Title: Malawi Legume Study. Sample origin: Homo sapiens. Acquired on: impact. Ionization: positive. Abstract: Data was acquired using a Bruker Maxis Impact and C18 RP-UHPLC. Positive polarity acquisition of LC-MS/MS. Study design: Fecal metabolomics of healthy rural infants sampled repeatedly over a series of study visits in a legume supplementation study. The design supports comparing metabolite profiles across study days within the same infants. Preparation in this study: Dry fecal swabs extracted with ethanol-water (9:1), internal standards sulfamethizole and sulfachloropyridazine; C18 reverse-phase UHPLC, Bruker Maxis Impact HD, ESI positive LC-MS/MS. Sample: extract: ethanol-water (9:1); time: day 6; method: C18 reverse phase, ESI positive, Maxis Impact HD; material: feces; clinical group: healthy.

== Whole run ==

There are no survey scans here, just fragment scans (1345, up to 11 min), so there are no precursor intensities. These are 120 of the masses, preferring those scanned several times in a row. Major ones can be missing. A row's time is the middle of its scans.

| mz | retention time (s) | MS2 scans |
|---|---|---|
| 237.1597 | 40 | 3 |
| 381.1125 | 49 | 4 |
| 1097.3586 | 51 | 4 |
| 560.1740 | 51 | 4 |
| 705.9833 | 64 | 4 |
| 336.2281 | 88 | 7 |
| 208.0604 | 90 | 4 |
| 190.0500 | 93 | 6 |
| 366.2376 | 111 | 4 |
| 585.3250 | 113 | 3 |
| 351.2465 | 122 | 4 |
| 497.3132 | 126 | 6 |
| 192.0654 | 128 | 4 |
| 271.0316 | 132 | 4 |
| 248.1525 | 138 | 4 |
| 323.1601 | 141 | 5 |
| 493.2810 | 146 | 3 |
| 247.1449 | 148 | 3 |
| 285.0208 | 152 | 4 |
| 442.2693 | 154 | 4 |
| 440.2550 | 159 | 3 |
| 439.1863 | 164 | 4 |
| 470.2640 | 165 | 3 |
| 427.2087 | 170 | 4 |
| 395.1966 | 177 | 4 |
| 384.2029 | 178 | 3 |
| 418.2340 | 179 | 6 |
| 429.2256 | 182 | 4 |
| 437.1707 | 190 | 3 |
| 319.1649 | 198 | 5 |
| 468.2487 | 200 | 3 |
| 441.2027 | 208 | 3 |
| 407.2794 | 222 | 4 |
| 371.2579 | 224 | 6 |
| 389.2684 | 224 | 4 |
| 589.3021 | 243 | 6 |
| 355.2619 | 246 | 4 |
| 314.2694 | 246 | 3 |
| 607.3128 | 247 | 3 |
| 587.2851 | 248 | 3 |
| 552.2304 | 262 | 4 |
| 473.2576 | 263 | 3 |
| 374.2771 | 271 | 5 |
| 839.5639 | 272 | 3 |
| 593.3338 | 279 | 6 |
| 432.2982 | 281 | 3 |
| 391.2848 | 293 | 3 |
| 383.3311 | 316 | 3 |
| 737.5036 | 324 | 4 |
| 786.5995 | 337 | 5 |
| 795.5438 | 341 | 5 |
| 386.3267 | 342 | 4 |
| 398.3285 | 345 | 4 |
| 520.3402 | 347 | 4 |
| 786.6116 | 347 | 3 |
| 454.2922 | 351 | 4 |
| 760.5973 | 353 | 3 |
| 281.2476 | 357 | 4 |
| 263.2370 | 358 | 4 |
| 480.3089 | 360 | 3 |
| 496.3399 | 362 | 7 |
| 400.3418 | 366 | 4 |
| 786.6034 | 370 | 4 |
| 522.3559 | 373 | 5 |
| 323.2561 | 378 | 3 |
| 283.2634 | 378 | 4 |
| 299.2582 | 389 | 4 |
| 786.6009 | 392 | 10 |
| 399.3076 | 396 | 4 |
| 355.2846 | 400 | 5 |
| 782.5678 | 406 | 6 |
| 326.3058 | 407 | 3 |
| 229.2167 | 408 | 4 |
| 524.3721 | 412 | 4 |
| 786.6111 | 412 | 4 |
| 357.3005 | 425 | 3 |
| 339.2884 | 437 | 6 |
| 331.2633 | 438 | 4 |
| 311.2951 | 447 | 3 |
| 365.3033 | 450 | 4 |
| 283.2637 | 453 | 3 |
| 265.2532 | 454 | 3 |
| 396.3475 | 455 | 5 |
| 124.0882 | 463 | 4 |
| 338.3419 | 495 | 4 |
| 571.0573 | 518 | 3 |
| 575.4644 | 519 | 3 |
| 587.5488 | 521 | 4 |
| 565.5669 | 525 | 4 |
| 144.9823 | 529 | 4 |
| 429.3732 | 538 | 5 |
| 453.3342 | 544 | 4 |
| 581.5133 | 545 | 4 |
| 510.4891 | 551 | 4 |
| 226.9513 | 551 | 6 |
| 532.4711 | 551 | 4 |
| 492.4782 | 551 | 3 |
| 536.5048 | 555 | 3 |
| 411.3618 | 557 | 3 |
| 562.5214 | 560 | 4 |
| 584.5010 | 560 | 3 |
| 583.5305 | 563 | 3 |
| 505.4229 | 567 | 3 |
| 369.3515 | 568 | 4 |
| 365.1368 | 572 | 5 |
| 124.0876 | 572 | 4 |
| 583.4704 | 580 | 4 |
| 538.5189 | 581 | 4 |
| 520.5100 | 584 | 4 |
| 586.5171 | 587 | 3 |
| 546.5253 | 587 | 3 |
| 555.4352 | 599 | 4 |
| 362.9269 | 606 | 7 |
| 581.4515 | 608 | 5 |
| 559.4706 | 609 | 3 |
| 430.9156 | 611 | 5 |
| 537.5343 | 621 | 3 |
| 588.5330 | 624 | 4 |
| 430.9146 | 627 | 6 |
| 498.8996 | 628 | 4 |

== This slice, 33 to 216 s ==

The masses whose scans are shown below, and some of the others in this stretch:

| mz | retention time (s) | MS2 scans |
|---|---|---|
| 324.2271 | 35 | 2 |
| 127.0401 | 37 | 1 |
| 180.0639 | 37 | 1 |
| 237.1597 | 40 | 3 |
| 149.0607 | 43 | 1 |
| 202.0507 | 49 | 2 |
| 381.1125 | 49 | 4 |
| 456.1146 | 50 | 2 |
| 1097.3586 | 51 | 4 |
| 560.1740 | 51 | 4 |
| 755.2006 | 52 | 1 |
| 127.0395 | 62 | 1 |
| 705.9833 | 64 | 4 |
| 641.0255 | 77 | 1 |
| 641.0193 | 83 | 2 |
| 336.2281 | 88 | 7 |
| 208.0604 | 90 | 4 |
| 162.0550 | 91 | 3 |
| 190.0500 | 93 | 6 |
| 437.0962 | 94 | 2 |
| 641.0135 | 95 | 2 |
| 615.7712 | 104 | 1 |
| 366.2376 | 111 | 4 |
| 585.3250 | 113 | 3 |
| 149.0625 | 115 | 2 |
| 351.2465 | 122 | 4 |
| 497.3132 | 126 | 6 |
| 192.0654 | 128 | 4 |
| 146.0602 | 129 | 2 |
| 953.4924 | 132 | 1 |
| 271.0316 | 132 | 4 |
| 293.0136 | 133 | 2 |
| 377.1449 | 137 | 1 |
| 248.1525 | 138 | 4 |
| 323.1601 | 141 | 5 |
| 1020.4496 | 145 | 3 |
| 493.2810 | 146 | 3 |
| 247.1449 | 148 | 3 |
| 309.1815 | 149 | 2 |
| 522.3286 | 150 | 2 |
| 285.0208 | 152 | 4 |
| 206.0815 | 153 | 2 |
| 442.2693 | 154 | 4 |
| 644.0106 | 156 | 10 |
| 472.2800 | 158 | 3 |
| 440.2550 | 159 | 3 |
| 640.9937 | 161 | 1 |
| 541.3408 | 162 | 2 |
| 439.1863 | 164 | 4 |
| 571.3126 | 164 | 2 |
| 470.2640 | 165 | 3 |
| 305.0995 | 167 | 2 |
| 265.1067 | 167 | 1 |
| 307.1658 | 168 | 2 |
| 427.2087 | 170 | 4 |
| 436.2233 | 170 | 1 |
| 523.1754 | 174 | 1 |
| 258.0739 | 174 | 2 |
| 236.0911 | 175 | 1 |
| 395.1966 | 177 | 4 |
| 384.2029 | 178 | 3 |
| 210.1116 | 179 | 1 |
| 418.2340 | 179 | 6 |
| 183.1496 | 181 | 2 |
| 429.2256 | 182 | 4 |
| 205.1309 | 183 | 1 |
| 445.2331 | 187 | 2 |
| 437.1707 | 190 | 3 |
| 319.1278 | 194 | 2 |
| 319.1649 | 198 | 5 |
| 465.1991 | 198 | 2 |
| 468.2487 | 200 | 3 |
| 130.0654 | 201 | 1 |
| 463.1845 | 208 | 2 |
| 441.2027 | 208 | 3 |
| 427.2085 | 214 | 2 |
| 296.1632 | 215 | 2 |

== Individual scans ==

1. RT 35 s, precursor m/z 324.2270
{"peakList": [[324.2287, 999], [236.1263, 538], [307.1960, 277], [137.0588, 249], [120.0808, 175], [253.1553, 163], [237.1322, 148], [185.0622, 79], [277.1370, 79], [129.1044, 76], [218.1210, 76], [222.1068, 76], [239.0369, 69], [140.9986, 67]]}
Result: Best ion formula, uncertain: C17H30N3O3+. A better scan would help confirm this.

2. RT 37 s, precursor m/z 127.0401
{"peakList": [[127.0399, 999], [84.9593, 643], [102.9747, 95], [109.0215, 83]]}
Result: Reads as inorganic or metal-containing ion. A better scan would help confirm this.

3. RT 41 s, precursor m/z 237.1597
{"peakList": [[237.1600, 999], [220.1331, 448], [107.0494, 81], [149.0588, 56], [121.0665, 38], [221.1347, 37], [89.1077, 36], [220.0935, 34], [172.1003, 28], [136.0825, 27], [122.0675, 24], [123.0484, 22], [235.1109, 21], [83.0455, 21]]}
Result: The ion is C13H21N2O2+.

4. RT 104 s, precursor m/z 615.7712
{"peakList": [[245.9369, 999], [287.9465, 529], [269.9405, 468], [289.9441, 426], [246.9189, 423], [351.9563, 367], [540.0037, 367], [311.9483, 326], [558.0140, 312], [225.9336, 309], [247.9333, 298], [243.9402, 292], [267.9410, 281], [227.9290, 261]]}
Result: Reads as inorganic or metal-containing ion.

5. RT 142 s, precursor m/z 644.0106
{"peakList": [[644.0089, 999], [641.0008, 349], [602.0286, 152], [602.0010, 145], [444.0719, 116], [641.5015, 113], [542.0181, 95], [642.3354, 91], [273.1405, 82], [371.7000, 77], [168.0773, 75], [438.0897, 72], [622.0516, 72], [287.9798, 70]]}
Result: Mass differences fit C2H2O to 602.0010. By mass alone: 168.0773 C7H10N3O2+.

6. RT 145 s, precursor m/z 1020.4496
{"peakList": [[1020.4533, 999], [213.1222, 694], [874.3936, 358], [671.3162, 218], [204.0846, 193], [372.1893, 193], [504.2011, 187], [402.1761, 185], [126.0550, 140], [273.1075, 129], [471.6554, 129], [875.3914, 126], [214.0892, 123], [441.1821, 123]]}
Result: Mass differences fit C6H10O4 to 874.3936.

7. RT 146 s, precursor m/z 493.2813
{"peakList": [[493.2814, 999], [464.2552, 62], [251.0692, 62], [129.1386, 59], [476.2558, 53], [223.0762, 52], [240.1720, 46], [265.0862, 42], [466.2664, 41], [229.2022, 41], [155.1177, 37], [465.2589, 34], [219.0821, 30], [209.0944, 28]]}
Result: Tentatively O=C1C2c3cc(ccc3OC2c2ccc(O)cc2)C2CC(O)=NCCCN1CCCCNCCCN2 or a related isomer (C28H36N4O4, [M+H]+). A better scan would help confirm this.
Structure candidates for C28H36N4O4 [M+H]+, most likely first: O=C1C2c3cc(ccc3OC2c2ccc(O)cc2)C2CC(O)=NCCCN1CCCCNCCCN2 (34%); O=C1CC2NCCCNCCCCN(CCCN1)C(=O)C1c3c(cccc32)OC1c1ccc(O)cc1 (10%); O=C1CC2NCCCNCCCCN(CCCN1)C(=O)C=Cc1ccc(O)c(c1)Oc1ccc2cc1 (5%); not listed (51%)
Peak assignments: 493.2814 C28H37N4O4+ (precursor); 476.2558 C28H34N3O4+ loss of NH3; 464.2552 C27H34N3O4+ loss of CH3N; 265.0862 C17H13O3+; 251.0692 C14H9N3O2+•; 240.1720 C12H22N3O2+; 229.2022 C11H25N4O+; 223.0762 C15H11O2+; 219.0821 C16H11O+; 155.1177 C8H15N2O+; 129.1386 C7H17N2+

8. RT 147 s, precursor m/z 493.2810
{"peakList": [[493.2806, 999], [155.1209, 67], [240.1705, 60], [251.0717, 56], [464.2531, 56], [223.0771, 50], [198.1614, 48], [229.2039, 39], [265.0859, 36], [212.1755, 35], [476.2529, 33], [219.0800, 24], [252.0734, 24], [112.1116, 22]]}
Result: The ion is C28H37N4O4+. A better scan would help confirm this.

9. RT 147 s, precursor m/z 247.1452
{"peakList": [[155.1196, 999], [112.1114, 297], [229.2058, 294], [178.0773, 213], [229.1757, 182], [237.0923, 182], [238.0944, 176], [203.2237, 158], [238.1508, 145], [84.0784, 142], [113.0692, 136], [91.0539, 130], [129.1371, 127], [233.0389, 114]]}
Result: Best ion formula, uncertain: C14H19N2O2+. A better scan would help confirm this. Some main peaks are unassigned, so the spectrum may be mixed.

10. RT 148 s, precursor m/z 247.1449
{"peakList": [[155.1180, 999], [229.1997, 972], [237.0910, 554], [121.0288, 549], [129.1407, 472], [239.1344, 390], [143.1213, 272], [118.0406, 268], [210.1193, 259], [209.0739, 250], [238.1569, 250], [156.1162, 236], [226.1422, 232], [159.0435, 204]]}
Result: Best ion formula, uncertain: C14H19N2O2+. A better scan would help confirm this. Some main peaks are unassigned, so the spectrum may be mixed.

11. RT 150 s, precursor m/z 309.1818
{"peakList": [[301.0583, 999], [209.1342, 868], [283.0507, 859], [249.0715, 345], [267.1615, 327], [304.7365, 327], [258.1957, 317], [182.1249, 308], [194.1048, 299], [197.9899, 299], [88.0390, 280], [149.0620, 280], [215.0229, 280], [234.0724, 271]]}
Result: By mass alone: 88.0390 C3H6NO2+.

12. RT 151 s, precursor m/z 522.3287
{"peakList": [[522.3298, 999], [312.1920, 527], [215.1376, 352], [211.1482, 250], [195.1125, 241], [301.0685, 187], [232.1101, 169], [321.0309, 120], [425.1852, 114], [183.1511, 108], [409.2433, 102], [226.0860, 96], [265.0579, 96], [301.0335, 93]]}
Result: The ion is C26H44N5O6+. A better scan would help confirm this.

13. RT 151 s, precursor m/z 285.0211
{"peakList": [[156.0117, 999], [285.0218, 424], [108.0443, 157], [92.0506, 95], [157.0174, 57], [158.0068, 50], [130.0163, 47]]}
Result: Likely Sulfachloropyridazine, Nc1ccc(S(=O)(=O)Nc2ccc(Cl)nn2)cc1 (C10H9ClN4O2S, [M+H]+). Class: Benzene and substituted derivatives.
Structure candidates for C10H9ClN4O2S [M+H]+, most likely first: Sulfachloropyridazine, Nc1ccc(S(=O)(=O)Nc2ccc(Cl)nn2)cc1 (76%); Sulfaclozine, Nc1ccc(S(=O)(=O)Nc2cncc(Cl)n2)cc1 (11%); not listed (13%)
Peak assignments: 285.0218 C10H10ClN4O2S+ (precursor); 156.0117 C6H6NO2S+ loss of C4H4ClN3; 130.0163 C4H5ClN3+ loss of C6H5NO2S; 108.0443 C6H6NO+ loss of C4H4ClN3OS; 92.0506 C6H6N+ loss of C4H4ClN3O2S

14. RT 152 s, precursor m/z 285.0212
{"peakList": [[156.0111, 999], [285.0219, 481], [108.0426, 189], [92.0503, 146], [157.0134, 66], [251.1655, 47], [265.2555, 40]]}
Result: Tentatively Sulfachloropyridazine, Nc1ccc(S(=O)(=O)Nc2ccc(Cl)nn2)cc1 (C10H9ClN4O2S, [M+H]+). Class: Benzene and substituted derivatives. A better scan would help confirm this.
Structure candidates for C10H9ClN4O2S [M+H]+, most likely first: Sulfachloropyridazine, Nc1ccc(S(=O)(=O)Nc2ccc(Cl)nn2)cc1 (54%); Sulfaclozine, Nc1ccc(S(=O)(=O)Nc2cncc(Cl)n2)cc1 (33%); sulfachlorpyrazine, Nc1ccc(S(=O)(=O)Nc2cnc(Cl)cn2)cc1 (3%); not listed (10%)
Peak assignments: 285.0219 C10H10ClN4O2S+ (precursor); 156.0111 C6H6NO2S+ loss of C4H4ClN3; 108.0426 C4H4N4+•; 92.0503 C6H6N+ loss of C4H4ClN3O2S

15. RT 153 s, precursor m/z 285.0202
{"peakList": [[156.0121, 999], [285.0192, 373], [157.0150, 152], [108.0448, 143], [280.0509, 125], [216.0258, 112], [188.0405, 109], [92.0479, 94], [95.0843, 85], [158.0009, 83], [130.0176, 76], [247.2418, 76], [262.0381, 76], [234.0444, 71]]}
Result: Tentatively Sulfachloropyridazine, Nc1ccc(S(=O)(=O)Nc2ccc(Cl)nn2)cc1 (C10H9ClN4O2S, [M+H]+). Class: Benzene and substituted derivatives.
Structure candidates for C10H9ClN4O2S [M+H]+, most likely first: Sulfachloropyridazine, Nc1ccc(S(=O)(=O)Nc2ccc(Cl)nn2)cc1 (56%); Sulfaclozine, Nc1ccc(S(=O)(=O)Nc2cncc(Cl)n2)cc1 (37%); sulfachlorpyrazine, Nc1ccc(S(=O)(=O)Nc2cnc(Cl)cn2)cc1 (3%); not listed (4%)
Peak assignments: 285.0192 C10H10ClN4O2S+ (precursor); 188.0405 C10H8N2S+•; 158.0009 C6H5ClNO2+ loss of C4H5N3S; 156.0121 C6H6NO2S+ loss of C4H4ClN3; 130.0176 C4H5ClN3+ loss of C6H5NO2S; 108.0448 C6H6NO+ loss of C4H4ClN3OS

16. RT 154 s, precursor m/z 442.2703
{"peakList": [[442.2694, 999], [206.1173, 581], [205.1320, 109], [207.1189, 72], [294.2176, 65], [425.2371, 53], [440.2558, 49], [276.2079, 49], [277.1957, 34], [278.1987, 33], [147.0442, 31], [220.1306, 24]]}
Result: Best ion formula, uncertain: C25H36N3O4+. A better scan would help confirm this.

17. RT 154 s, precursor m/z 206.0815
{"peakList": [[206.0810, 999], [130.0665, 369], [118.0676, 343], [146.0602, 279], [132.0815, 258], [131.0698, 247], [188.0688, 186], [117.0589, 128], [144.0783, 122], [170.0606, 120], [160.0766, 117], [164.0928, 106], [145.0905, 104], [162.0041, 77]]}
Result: The ion is C11H12NO3+. A better scan would help confirm this.

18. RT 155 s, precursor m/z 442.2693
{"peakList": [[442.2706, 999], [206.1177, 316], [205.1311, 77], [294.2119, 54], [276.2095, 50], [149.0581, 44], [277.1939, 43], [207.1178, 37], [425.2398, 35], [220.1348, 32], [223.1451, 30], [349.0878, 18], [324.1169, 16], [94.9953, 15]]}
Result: Best ion formula, uncertain: C25H36N3O4+. A better scan would help confirm this.
Peak assignments: 442.2706 C25H36N3O4+ (precursor); 276.2095 C18H28O2+•; 223.1451 C12H19N2O2+; 220.1348 C13H18NO2+; 207.1178 C16H15+; 206.1177 C12H16NO2+; 149.0581 C7H7N3O+•

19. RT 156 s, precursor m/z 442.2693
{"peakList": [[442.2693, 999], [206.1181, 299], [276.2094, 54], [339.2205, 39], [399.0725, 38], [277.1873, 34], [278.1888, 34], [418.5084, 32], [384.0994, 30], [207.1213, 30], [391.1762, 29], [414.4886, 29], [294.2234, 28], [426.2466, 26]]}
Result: Best ion formula, uncertain: C25H36N3O4+. A better scan would help confirm this.
Peak assignments: 442.2693 C25H36N3O4+ (precursor); 339.2205 C22H29NO2+•; 294.2234 C21H28N+ loss of C4H8N2O4; 278.1888 C17H26O3+•; 276.2094 C18H28O2+•; 206.1181 C12H16NO2+

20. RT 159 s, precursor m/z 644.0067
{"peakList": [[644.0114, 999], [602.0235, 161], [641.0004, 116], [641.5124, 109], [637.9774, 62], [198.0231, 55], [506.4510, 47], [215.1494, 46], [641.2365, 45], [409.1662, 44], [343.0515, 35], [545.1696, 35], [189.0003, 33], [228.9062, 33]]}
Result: No confident match or formula.

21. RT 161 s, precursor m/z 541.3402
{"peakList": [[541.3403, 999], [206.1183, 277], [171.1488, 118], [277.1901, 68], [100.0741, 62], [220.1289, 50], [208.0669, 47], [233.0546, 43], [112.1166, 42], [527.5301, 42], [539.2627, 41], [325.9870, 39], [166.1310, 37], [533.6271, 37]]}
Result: Best ion formula, uncertain: C30H45N4O5+. A better scan would help confirm this.

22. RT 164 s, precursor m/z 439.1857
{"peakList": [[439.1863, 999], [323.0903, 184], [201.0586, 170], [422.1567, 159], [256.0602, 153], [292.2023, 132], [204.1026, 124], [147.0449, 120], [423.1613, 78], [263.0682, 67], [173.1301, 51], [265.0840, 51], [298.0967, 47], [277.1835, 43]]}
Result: Best ion formula, uncertain: C24H27N2O6+. A better scan would help confirm this.

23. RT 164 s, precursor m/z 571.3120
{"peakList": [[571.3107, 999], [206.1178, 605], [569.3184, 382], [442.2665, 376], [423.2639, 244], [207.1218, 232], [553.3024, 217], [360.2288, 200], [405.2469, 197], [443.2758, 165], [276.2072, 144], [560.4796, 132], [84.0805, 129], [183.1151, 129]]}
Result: Mass differences fit H2O to 553.3024. By mass alone: 84.0805 C5H10N+.

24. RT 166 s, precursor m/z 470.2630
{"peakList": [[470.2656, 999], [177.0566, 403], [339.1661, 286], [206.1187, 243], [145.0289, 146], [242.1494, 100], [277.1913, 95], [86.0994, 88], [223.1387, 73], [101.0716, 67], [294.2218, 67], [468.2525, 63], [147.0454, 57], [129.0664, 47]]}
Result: Best ion formula, uncertain: C26H36N3O5+. A better scan would help confirm this.

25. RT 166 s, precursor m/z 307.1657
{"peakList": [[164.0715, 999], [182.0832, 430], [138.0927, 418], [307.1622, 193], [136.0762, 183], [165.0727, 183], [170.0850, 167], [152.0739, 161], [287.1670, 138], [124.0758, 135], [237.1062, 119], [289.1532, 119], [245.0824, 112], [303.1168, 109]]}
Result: C16H23N2O4+; most likely C16H22N2O4 as [M+H]+. No structure assigned. A better scan would help confirm this.
Peak assignments: 170.0850 C11H10N2+•; 164.0715 C9H10NO2+ loss of C7H13NO2; 138.0927 C8H12NO+ loss of C8H11NO3; 136.0762 C8H10NO+ loss of C8H13NO3; 124.0758 C7H10NO+ loss of C9H13NO3

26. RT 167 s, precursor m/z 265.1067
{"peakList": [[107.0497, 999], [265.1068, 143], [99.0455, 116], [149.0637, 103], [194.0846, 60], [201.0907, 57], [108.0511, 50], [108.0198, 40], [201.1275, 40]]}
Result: Best ion formula, uncertain: C14H17O5+.
Peak assignments: 265.1068 C14H17O5+ (precursor); 107.0497 C7H7O+ loss of C7H10O4

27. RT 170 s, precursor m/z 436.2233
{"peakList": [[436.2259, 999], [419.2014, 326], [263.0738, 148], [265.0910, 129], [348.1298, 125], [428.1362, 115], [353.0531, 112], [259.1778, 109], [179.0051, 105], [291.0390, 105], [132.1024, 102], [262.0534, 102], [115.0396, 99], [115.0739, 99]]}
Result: Best ion formula, uncertain: C25H30N3O4+. A better scan would help confirm this.

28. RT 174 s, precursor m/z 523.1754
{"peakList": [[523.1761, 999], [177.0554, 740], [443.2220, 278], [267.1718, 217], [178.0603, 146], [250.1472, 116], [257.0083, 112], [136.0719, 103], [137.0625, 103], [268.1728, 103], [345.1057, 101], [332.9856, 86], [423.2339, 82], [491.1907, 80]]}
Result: C24H31N2O9S+; most likely C24H30N2O9S as [M+H]+. No structure assigned. Class: Cinnamic acids and derivatives. A better scan would help confirm this.
Structure candidates for C24H30N2O9S [M+H]+, most likely first: COc1cc(CCC(=O)NCCCCNC(=O)C=Cc2ccc(OS(=O)(=O)O)c(OC)c2)ccc1O (in silico) (15%); not listed (85%)
Peak assignments: 523.1761 C24H31N2O9S+ (precursor); 345.1057 C21H17N2OS+; 267.1718 C14H23N2O3+; 177.0554 C10H9O3+

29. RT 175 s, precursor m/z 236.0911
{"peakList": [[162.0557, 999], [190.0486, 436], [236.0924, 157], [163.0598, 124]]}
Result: C12H14NO4+; most likely C12H13NO4 as [M+H]+. No structure assigned. A better scan would help confirm this.
Peak assignments: 236.0924 C12H14NO4+ (precursor); 162.0557 C9H8NO2+ loss of C3H6O2

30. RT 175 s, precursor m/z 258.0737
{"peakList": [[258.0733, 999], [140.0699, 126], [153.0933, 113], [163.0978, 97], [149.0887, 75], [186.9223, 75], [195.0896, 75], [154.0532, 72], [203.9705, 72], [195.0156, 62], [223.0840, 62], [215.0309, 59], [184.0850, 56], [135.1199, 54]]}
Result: Appears at about the same time as scan 29, and together they fit one molecule, C12H13NO4, as [M+H]+ there and [M+Na]+ here. The ion is then C12H13NNaO4+.

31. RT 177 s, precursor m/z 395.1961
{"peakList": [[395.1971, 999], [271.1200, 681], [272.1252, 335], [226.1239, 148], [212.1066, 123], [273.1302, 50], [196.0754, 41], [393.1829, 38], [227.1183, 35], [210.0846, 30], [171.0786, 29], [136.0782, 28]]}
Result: Best ion formula, uncertain: C23H27N2O4+. A better scan would help confirm this.

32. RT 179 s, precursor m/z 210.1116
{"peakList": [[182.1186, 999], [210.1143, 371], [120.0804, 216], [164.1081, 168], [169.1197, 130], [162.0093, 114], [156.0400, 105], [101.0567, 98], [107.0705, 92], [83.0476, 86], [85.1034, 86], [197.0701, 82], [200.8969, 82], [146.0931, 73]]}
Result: C11H16NO3+; most likely C11H15NO3 as [M+H]+. No structure assigned. A better scan would help confirm this.
Peak assignments: 210.1143 C11H16NO3+ (precursor); 182.1186 C10H16NO2+ loss of CO; 164.1081 C10H14NO+ loss of CH2O2; 120.0804 C8H10N+ loss of C3H6O3; 107.0705 C4H11O3+ loss of C7H5N

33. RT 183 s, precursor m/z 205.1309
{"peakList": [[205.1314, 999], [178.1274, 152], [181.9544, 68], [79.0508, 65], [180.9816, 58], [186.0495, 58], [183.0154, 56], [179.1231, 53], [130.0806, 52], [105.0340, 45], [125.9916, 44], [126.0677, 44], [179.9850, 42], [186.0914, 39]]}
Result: The ion is C10H18N2NaO+. A better scan would help confirm this.

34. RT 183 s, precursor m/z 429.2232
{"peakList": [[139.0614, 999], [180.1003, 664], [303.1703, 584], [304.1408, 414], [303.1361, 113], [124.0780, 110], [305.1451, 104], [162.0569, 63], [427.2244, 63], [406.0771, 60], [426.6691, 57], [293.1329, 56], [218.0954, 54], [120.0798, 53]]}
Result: Best ion formula, uncertain: C21H29N6O4+. A better scan would help confirm this.
Peak assignments: 304.1408 C14H18N5O3+ loss of C7H11NO; 303.1361 C16H19N2O4+ loss of C5H10N4; 139.0614 C5H7N4O+

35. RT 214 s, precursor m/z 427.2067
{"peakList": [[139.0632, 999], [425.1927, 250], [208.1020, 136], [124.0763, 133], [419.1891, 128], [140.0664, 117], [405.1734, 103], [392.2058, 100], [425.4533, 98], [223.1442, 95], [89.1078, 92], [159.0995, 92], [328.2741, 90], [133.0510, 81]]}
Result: By mass alone: 124.0763 C7H10NO+, 89.1078 C4H13N2+.

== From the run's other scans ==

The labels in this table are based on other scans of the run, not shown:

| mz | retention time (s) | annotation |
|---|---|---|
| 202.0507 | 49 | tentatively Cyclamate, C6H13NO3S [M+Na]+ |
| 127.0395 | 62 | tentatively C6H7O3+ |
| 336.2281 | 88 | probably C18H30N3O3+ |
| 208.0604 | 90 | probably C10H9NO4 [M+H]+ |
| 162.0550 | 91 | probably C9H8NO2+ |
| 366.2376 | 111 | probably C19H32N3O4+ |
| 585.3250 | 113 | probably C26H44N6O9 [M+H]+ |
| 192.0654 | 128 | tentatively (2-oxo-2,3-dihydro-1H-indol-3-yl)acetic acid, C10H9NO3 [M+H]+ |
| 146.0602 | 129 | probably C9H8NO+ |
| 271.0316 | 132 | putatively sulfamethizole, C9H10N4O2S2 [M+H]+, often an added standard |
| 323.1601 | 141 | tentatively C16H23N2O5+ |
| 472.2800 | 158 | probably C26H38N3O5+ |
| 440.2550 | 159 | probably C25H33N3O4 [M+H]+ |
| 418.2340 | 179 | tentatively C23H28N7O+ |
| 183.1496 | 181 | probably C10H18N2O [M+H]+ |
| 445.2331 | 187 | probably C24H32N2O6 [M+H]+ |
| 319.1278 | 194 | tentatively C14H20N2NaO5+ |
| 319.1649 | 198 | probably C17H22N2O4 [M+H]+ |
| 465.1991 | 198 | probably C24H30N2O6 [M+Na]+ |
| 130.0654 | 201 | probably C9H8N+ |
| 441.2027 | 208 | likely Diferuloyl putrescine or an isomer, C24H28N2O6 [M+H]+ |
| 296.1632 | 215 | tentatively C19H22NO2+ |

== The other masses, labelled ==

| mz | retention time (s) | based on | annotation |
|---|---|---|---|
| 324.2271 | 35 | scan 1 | tentatively C17H30N3O3+ |
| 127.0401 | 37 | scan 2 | probably an inorganic or metal-containing ion |
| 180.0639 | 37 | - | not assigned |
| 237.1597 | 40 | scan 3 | probably C13H21N2O2+ |
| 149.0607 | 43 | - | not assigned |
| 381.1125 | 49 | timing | probably [2M+Na]+ of the molecule that gives 202.0507 (tentatively Cyclamate) |
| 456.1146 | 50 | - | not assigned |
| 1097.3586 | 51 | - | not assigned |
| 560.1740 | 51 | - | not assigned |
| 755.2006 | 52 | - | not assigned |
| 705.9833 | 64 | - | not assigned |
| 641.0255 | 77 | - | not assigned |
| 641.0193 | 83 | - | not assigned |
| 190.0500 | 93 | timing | probably [M+H-H2O]+ of the molecule that gives 208.0604 (C10H9NO4) |
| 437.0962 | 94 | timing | probably [2M+Na]+ of the molecule that gives 208.0604 (C10H9NO4) |
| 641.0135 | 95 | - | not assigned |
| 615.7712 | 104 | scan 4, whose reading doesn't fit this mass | not assigned |
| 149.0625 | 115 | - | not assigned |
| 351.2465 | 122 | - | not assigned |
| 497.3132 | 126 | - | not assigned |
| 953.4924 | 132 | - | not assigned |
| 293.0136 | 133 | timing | probably [M+Na]+ of the molecule that gives 271.0316 (putatively sulfamethizole), often an added standard |
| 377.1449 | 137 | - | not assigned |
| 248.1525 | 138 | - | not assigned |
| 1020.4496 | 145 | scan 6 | not assigned |
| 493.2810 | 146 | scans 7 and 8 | tentatively O=C1C2c3cc(ccc3OC2c2ccc(O)cc2)C2CC(O)=NCCCN1CCCCNCCCN2 or an isomer, C28H36N4O4 [M+H]+ |
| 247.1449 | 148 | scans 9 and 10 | tentatively C14H19N2O2+ (the spectrum may be mixed) |
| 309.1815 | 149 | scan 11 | not assigned |
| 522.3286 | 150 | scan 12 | probably C26H44N5O6+ |
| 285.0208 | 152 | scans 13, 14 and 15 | likely Sulfachloropyridazine, C10H9ClN4O2S [M+H]+, often an added standard |
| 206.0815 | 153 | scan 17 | probably C11H12NO3+ |
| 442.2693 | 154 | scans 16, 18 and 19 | tentatively C25H36N3O4+ |
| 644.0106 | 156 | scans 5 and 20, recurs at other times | not assigned (perhaps background, or a peak's tail) |
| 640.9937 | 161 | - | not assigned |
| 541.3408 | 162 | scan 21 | tentatively C30H45N4O5+ |
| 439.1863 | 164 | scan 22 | tentatively C24H27N2O6+ |
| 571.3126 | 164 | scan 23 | not assigned |
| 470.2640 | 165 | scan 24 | tentatively C26H36N3O5+ |
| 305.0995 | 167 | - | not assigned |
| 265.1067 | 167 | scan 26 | tentatively C14H17O5+ |
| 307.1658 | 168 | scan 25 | probably C16H22N2O4 [M+H]+ |
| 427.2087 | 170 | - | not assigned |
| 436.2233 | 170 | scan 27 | tentatively C25H30N3O4+ |
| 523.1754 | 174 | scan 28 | probably C24H30N2O9S [M+H]+ |
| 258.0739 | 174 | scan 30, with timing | probably [M+Na]+ of the molecule that gives 236.0911 (C12H13NO4) |
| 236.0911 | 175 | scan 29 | probably C12H13NO4 [M+H]+ |
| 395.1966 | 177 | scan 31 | tentatively C23H27N2O4+ |
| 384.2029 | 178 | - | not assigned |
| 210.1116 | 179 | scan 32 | probably C11H15NO3 [M+H]+ |
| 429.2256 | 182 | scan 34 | tentatively C21H29N6O4+ |
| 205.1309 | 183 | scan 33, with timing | probably [M+Na]+ of the molecule that gives 183.1496 (C10H18N2O) |
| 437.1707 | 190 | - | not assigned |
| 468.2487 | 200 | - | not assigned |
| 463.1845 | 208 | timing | probably [M+Na]+ of the molecule that gives 441.2027 (likely Diferuloyl putrescine or an isomer) |
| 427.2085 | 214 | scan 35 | not assigned |

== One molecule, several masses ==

- At 49 s, 2 masses probably come from one molecule, tentatively Cyclamate (C6H13NO3S): 202.0507 [M+Na]+ and 381.1125 [2M+Na]+.
- At 90 s, 3 masses probably come from one molecule, C10H9NO4: 208.0604 [M+H]+, 190.0500 [M+H-H2O]+ and 437.0962 [2M+Na]+.
- At 132 s, 2 masses probably come from one molecule, putatively sulfamethizole (C9H10N4O2S2), often an added standard: 271.0316 [M+H]+ and 293.0136 [M+Na]+.
- At 175 s, 2 masses probably come from one molecule, C12H13NO4: 236.0911 [M+H]+ and 258.0739 [M+Na]+.
- At 181 s, 2 masses probably come from one molecule, C10H18N2O: 183.1496 [M+H]+ and 205.1309 [M+Na]+.
- At 208 s, 2 masses probably come from one molecule, likely Diferuloyl putrescine or an isomer (C24H28N2O6): 441.2027 [M+H]+ and 463.1845 [M+Na]+.